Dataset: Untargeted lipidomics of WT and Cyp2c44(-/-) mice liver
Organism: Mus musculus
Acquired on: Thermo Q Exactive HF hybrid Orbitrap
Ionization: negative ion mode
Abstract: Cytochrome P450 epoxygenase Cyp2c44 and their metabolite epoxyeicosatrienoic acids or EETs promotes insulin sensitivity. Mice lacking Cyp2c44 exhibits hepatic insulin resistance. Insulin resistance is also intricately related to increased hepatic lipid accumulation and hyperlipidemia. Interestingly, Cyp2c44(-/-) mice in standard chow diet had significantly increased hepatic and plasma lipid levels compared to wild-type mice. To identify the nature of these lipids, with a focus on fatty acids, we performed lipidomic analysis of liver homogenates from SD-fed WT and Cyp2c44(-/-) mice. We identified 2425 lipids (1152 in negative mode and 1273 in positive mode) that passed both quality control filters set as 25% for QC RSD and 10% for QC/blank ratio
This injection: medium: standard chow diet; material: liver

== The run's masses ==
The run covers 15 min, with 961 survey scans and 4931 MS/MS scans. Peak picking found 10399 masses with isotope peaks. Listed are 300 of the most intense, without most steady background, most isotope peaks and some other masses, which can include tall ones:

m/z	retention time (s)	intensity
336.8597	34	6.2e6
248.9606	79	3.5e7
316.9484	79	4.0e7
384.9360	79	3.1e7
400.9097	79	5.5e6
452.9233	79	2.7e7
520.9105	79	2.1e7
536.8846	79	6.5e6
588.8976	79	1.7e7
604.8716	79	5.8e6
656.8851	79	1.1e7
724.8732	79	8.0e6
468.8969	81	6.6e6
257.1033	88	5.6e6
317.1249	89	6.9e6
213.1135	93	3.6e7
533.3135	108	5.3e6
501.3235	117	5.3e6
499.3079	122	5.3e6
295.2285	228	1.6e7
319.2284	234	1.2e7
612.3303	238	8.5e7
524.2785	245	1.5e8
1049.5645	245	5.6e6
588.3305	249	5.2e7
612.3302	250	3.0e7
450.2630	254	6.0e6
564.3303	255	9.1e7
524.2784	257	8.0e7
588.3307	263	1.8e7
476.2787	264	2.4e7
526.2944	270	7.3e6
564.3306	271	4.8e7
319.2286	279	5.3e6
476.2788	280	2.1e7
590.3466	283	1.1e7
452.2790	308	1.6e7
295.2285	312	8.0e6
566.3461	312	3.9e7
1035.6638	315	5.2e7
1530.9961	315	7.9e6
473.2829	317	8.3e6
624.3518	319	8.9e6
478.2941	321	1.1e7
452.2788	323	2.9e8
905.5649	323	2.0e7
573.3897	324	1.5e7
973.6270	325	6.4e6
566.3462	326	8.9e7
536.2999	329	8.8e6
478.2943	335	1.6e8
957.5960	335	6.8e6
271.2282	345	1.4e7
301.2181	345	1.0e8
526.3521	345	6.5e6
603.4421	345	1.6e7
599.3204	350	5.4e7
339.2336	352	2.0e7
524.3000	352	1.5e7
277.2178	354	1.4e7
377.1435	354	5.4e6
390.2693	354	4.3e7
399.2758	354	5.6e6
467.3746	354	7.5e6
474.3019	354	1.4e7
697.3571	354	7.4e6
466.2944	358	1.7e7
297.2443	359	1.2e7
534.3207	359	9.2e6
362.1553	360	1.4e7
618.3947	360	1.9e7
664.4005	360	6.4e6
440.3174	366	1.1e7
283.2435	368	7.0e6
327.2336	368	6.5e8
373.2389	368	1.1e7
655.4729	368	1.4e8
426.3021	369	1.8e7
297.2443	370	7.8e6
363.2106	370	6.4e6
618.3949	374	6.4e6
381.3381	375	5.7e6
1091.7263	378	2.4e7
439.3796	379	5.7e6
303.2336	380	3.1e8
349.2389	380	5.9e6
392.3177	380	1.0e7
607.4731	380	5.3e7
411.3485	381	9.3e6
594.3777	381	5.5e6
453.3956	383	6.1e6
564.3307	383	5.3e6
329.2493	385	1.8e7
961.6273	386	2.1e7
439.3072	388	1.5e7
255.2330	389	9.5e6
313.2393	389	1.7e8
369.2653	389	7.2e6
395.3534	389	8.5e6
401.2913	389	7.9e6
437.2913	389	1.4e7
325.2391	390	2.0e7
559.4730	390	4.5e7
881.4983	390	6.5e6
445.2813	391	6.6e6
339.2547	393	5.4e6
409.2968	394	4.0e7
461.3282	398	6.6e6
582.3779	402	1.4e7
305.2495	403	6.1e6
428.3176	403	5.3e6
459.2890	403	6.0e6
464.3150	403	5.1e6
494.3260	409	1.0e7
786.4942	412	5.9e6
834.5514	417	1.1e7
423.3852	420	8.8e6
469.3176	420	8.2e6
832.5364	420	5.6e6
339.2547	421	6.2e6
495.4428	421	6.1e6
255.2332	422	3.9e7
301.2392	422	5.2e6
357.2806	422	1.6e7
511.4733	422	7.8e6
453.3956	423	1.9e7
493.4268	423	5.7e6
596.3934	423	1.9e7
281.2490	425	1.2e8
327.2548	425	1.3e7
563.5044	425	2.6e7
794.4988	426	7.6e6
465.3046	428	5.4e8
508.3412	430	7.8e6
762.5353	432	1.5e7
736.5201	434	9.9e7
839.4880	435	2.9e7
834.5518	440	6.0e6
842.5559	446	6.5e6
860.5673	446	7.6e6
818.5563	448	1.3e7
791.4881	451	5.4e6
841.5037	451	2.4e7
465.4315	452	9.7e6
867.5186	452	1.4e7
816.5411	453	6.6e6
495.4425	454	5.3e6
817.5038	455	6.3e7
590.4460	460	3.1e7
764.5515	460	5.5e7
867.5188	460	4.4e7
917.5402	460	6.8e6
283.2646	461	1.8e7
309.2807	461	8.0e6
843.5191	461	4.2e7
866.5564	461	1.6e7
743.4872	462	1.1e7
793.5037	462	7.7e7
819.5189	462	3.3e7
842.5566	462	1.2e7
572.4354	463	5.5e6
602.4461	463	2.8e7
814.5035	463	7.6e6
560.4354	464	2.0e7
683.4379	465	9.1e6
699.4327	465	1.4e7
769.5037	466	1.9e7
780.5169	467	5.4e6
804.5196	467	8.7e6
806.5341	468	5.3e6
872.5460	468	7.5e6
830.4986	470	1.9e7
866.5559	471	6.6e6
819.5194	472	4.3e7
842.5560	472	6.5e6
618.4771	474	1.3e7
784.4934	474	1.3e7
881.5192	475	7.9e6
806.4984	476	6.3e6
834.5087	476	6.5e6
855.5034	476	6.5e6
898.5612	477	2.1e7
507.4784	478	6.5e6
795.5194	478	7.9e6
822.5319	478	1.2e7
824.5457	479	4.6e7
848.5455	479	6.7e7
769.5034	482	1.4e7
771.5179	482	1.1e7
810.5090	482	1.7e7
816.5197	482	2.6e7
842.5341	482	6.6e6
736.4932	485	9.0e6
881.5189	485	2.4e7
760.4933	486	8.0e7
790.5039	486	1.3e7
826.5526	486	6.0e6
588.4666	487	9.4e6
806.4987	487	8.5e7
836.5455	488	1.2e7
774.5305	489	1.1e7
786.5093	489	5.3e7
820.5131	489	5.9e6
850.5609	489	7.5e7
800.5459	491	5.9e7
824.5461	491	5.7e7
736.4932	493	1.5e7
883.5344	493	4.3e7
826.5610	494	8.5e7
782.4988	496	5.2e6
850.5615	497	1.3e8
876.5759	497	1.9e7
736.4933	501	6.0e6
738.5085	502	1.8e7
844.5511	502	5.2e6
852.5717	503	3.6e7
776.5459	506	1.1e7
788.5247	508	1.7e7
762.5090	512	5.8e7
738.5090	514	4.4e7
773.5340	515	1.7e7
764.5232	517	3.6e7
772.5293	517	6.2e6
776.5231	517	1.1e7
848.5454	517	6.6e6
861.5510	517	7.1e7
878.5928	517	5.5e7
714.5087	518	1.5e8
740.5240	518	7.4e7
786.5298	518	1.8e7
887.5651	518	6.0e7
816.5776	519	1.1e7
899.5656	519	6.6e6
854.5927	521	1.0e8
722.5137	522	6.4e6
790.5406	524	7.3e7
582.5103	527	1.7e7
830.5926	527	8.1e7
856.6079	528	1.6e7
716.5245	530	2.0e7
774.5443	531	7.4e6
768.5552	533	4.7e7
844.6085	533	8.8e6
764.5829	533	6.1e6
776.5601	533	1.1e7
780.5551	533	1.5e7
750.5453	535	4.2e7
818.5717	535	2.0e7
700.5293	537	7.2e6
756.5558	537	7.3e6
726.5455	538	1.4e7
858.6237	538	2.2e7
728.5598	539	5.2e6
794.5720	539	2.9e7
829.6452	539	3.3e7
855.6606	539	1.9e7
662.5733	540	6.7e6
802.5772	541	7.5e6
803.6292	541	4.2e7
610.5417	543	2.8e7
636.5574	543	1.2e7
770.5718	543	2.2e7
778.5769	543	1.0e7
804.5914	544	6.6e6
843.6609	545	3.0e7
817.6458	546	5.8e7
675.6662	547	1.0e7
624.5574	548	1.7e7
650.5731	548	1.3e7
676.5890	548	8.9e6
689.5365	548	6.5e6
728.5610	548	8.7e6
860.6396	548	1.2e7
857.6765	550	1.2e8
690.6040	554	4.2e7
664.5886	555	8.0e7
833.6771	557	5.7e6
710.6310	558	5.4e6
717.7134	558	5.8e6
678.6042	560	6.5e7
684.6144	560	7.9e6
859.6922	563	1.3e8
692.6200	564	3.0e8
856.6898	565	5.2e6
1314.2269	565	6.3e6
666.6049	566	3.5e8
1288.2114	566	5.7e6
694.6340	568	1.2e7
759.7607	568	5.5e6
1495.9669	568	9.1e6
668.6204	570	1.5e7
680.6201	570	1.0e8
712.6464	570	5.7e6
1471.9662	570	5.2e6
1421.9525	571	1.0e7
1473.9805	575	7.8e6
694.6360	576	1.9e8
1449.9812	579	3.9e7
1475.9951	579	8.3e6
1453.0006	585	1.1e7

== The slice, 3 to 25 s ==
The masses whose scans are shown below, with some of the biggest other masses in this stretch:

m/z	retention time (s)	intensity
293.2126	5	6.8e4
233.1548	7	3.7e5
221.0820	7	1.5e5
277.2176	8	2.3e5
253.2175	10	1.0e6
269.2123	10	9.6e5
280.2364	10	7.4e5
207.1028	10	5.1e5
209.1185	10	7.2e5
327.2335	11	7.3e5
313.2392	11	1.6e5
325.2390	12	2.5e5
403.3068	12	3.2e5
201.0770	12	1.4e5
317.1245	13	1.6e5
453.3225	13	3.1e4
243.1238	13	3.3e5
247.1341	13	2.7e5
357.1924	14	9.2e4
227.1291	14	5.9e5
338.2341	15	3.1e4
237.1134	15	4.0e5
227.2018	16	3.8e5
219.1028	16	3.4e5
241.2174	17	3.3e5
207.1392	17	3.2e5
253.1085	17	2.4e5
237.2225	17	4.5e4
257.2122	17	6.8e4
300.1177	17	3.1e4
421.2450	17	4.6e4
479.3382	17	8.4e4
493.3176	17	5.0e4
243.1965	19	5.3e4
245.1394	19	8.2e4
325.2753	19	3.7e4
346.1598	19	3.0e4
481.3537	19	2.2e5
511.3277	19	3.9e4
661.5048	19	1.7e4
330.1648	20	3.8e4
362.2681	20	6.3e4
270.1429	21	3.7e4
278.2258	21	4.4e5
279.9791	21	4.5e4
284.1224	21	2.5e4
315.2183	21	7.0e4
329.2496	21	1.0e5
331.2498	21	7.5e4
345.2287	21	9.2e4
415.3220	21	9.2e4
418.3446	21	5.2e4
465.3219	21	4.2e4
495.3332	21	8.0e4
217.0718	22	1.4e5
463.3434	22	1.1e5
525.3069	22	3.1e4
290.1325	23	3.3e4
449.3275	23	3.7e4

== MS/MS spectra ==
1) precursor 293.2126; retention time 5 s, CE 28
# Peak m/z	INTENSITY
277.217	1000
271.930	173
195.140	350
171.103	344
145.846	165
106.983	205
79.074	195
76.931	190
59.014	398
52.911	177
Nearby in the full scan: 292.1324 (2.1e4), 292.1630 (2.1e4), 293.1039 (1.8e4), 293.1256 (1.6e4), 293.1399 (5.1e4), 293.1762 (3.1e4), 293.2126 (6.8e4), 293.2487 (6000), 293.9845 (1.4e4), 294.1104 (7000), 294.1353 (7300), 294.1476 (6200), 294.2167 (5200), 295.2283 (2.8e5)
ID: Tentative composition C18H29O3-. The spectrum may be mixed.

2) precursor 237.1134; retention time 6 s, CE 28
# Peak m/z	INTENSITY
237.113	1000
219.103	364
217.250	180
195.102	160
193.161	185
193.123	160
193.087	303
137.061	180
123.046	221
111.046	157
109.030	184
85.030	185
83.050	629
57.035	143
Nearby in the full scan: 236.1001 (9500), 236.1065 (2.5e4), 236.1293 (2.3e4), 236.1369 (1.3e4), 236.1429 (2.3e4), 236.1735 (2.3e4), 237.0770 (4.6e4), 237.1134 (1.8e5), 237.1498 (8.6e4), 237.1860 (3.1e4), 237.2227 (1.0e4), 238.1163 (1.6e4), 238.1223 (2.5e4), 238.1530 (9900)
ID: Ion formula C13H17O4-; adduct and structure open.

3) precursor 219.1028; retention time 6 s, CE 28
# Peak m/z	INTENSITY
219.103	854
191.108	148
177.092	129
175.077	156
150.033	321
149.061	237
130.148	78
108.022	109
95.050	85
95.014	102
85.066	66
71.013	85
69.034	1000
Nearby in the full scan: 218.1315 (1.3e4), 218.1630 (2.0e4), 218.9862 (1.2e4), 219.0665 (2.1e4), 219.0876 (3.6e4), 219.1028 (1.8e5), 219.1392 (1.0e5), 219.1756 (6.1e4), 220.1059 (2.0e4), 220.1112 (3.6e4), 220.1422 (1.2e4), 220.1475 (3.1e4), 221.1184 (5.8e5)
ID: Ion formula C13H15O3-; adduct and structure open.

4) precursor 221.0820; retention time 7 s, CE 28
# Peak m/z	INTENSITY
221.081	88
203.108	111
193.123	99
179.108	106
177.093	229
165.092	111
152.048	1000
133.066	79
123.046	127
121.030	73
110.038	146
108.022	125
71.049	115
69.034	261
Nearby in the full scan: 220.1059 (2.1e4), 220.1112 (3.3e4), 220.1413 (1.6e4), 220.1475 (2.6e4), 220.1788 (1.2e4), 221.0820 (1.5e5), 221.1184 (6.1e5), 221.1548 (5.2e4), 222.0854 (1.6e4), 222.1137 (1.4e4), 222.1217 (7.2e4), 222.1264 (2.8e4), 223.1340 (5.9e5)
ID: Ion C12H13O4-, likely [M-H]- of C12H14O4; structure open. The spectrum may be mixed.

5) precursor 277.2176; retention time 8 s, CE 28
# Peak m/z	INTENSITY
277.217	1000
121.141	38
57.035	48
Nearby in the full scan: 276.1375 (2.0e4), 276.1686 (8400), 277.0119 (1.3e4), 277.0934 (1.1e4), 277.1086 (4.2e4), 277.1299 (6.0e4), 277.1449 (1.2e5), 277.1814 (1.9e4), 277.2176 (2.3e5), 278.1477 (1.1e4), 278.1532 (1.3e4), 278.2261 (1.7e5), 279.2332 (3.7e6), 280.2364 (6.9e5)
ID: Ion formula C18H29O2-; adduct and structure open. A better scan would help confirm this. The spectrum may be mixed.

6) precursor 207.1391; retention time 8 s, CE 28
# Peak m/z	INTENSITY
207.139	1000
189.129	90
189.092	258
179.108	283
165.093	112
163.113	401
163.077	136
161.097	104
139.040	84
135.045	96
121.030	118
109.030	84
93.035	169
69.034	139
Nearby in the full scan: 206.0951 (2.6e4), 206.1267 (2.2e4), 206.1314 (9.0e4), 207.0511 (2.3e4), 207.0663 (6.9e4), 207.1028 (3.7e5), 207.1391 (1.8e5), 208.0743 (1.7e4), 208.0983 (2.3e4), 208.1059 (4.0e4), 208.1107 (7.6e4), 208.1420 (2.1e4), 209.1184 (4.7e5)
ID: Ion C13H19O2-, likely [M-H]- of C13H20O2; structure open.

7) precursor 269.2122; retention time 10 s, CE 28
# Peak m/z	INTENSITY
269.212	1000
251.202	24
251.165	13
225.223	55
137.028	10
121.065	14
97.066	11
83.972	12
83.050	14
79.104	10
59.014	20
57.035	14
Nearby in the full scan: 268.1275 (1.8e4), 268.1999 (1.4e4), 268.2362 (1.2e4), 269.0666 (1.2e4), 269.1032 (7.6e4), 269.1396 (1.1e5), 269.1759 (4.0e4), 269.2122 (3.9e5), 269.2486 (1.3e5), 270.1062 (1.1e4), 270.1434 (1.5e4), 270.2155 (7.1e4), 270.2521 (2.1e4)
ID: Ion formula C16H29O3-; adduct and structure open. Class: Fatty Acyls.

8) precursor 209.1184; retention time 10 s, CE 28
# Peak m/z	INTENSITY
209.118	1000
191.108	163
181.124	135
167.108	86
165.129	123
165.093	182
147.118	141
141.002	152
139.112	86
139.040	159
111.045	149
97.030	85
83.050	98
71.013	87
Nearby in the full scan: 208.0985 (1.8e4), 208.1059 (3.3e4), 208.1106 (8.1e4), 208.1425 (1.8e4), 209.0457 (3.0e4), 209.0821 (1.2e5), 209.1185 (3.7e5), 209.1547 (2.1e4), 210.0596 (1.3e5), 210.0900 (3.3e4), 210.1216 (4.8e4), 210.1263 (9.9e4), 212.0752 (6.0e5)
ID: Ion formula C12H17O3-; adduct and structure open.

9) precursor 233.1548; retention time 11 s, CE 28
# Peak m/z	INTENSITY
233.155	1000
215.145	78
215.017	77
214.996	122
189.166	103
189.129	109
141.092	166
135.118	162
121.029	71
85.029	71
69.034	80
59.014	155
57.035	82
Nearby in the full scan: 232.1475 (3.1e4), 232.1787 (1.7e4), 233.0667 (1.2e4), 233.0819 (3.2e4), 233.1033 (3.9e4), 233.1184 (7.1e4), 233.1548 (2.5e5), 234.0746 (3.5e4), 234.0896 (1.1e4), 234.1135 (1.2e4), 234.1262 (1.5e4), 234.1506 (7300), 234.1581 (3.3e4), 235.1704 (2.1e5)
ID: Ion C15H21O2-, likely [M-H]- of C15H22O2; structure open.

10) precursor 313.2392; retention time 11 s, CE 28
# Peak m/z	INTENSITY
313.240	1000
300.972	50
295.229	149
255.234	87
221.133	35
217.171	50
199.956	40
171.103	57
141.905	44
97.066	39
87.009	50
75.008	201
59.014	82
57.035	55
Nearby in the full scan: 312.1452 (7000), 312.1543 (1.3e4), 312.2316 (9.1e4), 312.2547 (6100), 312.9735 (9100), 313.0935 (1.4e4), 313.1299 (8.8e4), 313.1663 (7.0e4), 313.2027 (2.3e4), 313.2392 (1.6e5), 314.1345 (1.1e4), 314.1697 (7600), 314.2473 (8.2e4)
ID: Ion formula C18H33O4-; adduct and structure open.

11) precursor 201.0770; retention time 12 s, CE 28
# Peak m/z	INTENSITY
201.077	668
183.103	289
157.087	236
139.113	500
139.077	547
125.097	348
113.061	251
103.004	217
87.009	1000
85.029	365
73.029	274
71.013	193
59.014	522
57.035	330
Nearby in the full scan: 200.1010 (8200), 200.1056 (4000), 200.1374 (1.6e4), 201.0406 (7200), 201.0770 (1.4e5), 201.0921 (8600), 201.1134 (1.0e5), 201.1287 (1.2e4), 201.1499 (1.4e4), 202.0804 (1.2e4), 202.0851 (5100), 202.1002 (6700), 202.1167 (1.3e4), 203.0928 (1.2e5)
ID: Tentative composition C9H13O5-. The spectrum may be mixed.

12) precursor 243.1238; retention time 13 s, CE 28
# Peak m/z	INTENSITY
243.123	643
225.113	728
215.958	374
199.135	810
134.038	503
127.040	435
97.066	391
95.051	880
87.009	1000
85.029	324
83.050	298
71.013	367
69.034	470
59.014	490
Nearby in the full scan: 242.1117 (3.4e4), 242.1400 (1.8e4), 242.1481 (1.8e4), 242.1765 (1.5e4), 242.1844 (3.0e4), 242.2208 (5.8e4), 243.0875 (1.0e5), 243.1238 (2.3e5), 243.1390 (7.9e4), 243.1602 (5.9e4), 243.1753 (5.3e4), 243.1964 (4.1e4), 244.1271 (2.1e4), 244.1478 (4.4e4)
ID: Ion formula C12H19O5-; adduct and structure open.

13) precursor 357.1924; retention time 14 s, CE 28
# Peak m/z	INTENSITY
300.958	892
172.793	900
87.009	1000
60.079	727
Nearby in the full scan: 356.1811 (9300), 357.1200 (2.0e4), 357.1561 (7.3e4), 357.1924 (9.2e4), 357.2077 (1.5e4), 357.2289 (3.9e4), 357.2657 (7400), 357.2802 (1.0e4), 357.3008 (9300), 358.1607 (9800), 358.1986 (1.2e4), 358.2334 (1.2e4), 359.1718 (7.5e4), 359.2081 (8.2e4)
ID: Tentative composition C18H29O7-. Some main peaks are unassigned, so the spectrum may be mixed. The spectrum may be mixed.

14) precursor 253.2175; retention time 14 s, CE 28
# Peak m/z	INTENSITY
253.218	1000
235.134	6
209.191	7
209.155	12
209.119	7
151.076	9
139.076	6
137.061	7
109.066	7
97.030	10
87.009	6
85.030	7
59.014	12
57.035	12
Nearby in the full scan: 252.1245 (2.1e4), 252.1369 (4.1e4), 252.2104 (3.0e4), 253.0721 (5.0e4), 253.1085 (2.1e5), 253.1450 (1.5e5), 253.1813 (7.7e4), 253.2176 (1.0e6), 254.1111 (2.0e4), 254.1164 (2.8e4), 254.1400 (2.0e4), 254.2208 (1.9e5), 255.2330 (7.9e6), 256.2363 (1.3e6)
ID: Ion formula C16H29O2-; adduct and structure open. Class: Fatty Acyls.

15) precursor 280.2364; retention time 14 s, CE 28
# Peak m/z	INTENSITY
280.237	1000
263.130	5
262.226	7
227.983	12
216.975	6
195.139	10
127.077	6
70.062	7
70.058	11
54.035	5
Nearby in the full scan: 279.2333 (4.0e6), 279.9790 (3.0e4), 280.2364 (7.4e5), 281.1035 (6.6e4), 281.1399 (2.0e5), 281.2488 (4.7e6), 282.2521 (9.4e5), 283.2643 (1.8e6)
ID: Tentative composition C18H31O2-. What was isolated is the M+1 isotope of that ion.

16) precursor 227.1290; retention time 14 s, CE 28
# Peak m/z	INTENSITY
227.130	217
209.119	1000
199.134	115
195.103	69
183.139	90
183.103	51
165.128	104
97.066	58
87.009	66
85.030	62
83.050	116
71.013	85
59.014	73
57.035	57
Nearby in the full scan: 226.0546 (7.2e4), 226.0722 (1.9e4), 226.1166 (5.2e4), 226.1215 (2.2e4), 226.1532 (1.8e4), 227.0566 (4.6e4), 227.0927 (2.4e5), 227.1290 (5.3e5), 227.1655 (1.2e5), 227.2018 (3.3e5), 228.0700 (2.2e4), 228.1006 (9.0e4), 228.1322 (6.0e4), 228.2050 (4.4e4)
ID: Ion formula C12H19O4-; adduct and structure open.

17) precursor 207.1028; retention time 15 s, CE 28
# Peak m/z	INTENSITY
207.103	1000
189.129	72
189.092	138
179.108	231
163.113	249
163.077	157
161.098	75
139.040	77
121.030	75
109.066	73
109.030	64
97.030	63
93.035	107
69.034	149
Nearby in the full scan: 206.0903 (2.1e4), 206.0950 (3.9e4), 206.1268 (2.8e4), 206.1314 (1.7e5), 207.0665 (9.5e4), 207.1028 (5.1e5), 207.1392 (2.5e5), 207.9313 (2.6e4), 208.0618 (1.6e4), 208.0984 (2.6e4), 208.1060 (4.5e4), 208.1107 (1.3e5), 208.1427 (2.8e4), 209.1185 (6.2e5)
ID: Ion formula C12H15O3-; adduct and structure open.

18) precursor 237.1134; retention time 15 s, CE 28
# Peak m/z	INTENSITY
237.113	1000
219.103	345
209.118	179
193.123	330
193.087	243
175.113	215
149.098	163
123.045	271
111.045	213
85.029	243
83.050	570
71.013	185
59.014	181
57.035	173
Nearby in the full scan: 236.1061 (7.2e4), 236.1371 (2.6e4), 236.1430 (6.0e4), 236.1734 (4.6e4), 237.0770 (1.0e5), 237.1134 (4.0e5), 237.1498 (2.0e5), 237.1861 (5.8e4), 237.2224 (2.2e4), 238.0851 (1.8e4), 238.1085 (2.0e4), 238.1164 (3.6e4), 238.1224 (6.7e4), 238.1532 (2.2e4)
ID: Ion formula C13H17O4-; adduct and structure open.

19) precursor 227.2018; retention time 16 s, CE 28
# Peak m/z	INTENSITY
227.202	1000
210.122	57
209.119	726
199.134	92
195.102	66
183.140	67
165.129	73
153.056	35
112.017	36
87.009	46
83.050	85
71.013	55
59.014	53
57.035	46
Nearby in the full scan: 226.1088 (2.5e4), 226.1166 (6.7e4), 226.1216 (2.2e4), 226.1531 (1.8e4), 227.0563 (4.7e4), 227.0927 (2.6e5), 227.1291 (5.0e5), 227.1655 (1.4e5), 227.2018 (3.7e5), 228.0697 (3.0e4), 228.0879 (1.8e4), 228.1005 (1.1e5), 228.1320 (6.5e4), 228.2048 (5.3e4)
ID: Ion C14H27O2-, likely [M-H]- of C14H28O2; structure open. The spectrum may be mixed.

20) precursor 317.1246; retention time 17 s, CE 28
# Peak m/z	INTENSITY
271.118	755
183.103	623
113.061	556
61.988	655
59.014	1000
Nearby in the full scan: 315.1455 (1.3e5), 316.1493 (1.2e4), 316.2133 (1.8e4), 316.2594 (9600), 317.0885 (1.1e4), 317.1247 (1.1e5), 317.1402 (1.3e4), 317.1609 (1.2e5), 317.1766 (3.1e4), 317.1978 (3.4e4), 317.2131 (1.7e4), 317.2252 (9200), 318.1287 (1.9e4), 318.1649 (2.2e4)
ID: Ion formula C14H21O8-; adduct and structure open.

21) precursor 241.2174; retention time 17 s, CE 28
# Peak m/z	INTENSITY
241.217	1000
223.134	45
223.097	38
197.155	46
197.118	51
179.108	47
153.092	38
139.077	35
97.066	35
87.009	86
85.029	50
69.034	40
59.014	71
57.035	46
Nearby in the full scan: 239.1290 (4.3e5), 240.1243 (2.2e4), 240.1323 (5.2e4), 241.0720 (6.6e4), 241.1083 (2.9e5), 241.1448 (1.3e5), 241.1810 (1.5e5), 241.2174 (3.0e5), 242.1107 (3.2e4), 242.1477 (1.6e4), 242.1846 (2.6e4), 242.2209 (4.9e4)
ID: Tentative composition C15H29O2-. The spectrum may be mixed.

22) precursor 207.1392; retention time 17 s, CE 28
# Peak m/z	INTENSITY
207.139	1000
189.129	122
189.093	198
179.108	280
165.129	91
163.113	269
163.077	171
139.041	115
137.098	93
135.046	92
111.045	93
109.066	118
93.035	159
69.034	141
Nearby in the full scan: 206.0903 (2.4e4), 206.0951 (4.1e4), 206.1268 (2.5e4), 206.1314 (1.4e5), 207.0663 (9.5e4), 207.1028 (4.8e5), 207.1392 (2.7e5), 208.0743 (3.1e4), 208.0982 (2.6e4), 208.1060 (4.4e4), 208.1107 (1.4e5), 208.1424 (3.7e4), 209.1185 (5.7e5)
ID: Ion C13H19O2-, likely [M-H]- of C13H20O2; structure open.

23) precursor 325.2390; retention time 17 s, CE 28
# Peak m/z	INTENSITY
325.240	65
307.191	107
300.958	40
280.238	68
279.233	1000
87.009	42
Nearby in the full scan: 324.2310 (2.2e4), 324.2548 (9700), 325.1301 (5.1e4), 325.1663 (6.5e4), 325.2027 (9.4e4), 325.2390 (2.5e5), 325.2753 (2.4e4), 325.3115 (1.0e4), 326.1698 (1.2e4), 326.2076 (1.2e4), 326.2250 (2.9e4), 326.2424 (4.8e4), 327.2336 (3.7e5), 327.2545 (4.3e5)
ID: Ion formula C19H33O4-; adduct and structure open. A better scan would help confirm this.

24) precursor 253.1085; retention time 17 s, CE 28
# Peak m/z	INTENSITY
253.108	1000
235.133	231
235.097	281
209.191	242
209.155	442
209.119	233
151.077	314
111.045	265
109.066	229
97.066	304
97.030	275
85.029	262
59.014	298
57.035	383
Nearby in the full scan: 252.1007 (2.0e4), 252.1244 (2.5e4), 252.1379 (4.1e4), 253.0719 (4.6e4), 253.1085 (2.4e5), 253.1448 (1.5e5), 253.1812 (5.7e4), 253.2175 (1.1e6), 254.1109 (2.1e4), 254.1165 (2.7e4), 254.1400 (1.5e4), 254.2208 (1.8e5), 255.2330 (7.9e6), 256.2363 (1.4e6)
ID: Tentative composition C13H17O5-. The spectrum may be mixed.

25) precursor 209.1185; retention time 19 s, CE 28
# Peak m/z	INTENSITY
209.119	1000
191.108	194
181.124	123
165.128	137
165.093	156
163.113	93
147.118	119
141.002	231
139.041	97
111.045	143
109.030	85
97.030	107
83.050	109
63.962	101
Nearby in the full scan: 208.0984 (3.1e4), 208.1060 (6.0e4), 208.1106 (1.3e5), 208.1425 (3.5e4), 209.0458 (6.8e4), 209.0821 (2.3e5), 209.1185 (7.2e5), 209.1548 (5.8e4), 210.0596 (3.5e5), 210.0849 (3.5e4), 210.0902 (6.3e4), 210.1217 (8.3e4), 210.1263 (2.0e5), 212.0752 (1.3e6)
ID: Ion formula C12H17O3-; adduct and structure open.

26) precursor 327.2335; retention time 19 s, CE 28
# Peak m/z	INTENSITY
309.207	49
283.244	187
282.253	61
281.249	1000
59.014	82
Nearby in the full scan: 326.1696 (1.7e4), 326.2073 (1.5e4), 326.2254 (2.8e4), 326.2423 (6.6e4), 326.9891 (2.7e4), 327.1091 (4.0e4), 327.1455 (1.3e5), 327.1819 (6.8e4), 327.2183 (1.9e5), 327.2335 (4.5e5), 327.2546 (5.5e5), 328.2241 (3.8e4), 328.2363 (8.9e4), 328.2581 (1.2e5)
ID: Ion formula C22H31O2-; adduct and structure open. Some main peaks are unassigned, so the spectrum may be mixed. The spectrum may be mixed.

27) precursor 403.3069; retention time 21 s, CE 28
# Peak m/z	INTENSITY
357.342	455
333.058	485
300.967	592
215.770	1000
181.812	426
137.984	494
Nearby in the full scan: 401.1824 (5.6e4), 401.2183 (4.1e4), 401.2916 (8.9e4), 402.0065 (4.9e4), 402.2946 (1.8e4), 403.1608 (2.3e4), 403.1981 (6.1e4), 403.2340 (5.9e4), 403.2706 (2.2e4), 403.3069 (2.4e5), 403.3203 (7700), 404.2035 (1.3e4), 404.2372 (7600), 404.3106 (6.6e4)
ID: Tentative composition C22H43O6-. A better scan would help confirm this. Some main peaks are unassigned, so the spectrum may be mixed.

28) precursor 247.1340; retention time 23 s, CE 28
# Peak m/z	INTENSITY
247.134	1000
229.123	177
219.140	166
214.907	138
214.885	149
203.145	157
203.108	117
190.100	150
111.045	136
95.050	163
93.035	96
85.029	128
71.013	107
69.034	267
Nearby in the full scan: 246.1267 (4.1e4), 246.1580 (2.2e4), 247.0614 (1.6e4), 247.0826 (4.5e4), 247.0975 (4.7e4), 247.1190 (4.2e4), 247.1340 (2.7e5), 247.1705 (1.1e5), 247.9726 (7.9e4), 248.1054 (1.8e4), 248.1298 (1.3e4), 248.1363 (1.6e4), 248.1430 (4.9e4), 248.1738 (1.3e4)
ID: Tentative composition C15H19O3-. The spectrum may be mixed.
Structure candidates for C15H20O3 [M-H]-, most likely first: CC1=CC2CC34OC(=O)CC3(O4)C(C)(C)C2CC1: 0.11 | C=C1C(=O)OC2C1CCC1=CCCC(C)(C1)C2O: 0.06 | CC1=CC2CC3(C(=O)OC4OC43)C(C)(C)C2CC1: 0.05 | none of these: 0.78

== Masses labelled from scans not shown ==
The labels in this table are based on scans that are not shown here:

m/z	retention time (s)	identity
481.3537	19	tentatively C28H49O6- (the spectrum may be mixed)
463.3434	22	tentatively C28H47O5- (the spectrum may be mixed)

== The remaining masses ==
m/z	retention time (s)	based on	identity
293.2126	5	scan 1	tentatively C18H29O3- (the spectrum may be mixed)
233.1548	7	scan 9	probably C15H22O2 [M-H]-
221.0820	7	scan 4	probably C12H14O4 [M-H]- (the spectrum may be mixed)
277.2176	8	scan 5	probably C18H29O2- (the spectrum may be mixed)
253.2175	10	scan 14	C16H29O2-
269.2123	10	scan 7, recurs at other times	C16H29O3- (perhaps background, or a peak's tail)
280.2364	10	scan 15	perhaps an isotope peak of C18H31O2-
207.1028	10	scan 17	C12H15O3-
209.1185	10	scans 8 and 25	C12H17O3-
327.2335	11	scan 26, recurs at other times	probably C22H31O2- (the spectrum may be mixed) (perhaps background, or a peak's tail)
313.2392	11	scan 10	C18H33O4-
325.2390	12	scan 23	probably C19H33O4-
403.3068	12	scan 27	tentatively C22H43O6- (the spectrum may be mixed)
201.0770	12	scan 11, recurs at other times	tentatively C9H13O5- (the spectrum may be mixed) (perhaps background, or a peak's tail)
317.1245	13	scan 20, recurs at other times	C14H21O8- (perhaps background, or a peak's tail)
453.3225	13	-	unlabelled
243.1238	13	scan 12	C12H19O5-
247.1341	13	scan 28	tentatively C15H19O3- (the spectrum may be mixed)
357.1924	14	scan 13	tentatively C18H29O7- (the spectrum may be mixed)
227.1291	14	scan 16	C12H19O4-
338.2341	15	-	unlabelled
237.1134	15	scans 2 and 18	C13H17O4-
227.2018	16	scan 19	probably C14H28O2 [M-H]- (the spectrum may be mixed)
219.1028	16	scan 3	C13H15O3-
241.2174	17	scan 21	tentatively C15H29O2- (the spectrum may be mixed)
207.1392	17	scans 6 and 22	probably C13H20O2 [M-H]-
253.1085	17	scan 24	tentatively C13H17O5- (the spectrum may be mixed)
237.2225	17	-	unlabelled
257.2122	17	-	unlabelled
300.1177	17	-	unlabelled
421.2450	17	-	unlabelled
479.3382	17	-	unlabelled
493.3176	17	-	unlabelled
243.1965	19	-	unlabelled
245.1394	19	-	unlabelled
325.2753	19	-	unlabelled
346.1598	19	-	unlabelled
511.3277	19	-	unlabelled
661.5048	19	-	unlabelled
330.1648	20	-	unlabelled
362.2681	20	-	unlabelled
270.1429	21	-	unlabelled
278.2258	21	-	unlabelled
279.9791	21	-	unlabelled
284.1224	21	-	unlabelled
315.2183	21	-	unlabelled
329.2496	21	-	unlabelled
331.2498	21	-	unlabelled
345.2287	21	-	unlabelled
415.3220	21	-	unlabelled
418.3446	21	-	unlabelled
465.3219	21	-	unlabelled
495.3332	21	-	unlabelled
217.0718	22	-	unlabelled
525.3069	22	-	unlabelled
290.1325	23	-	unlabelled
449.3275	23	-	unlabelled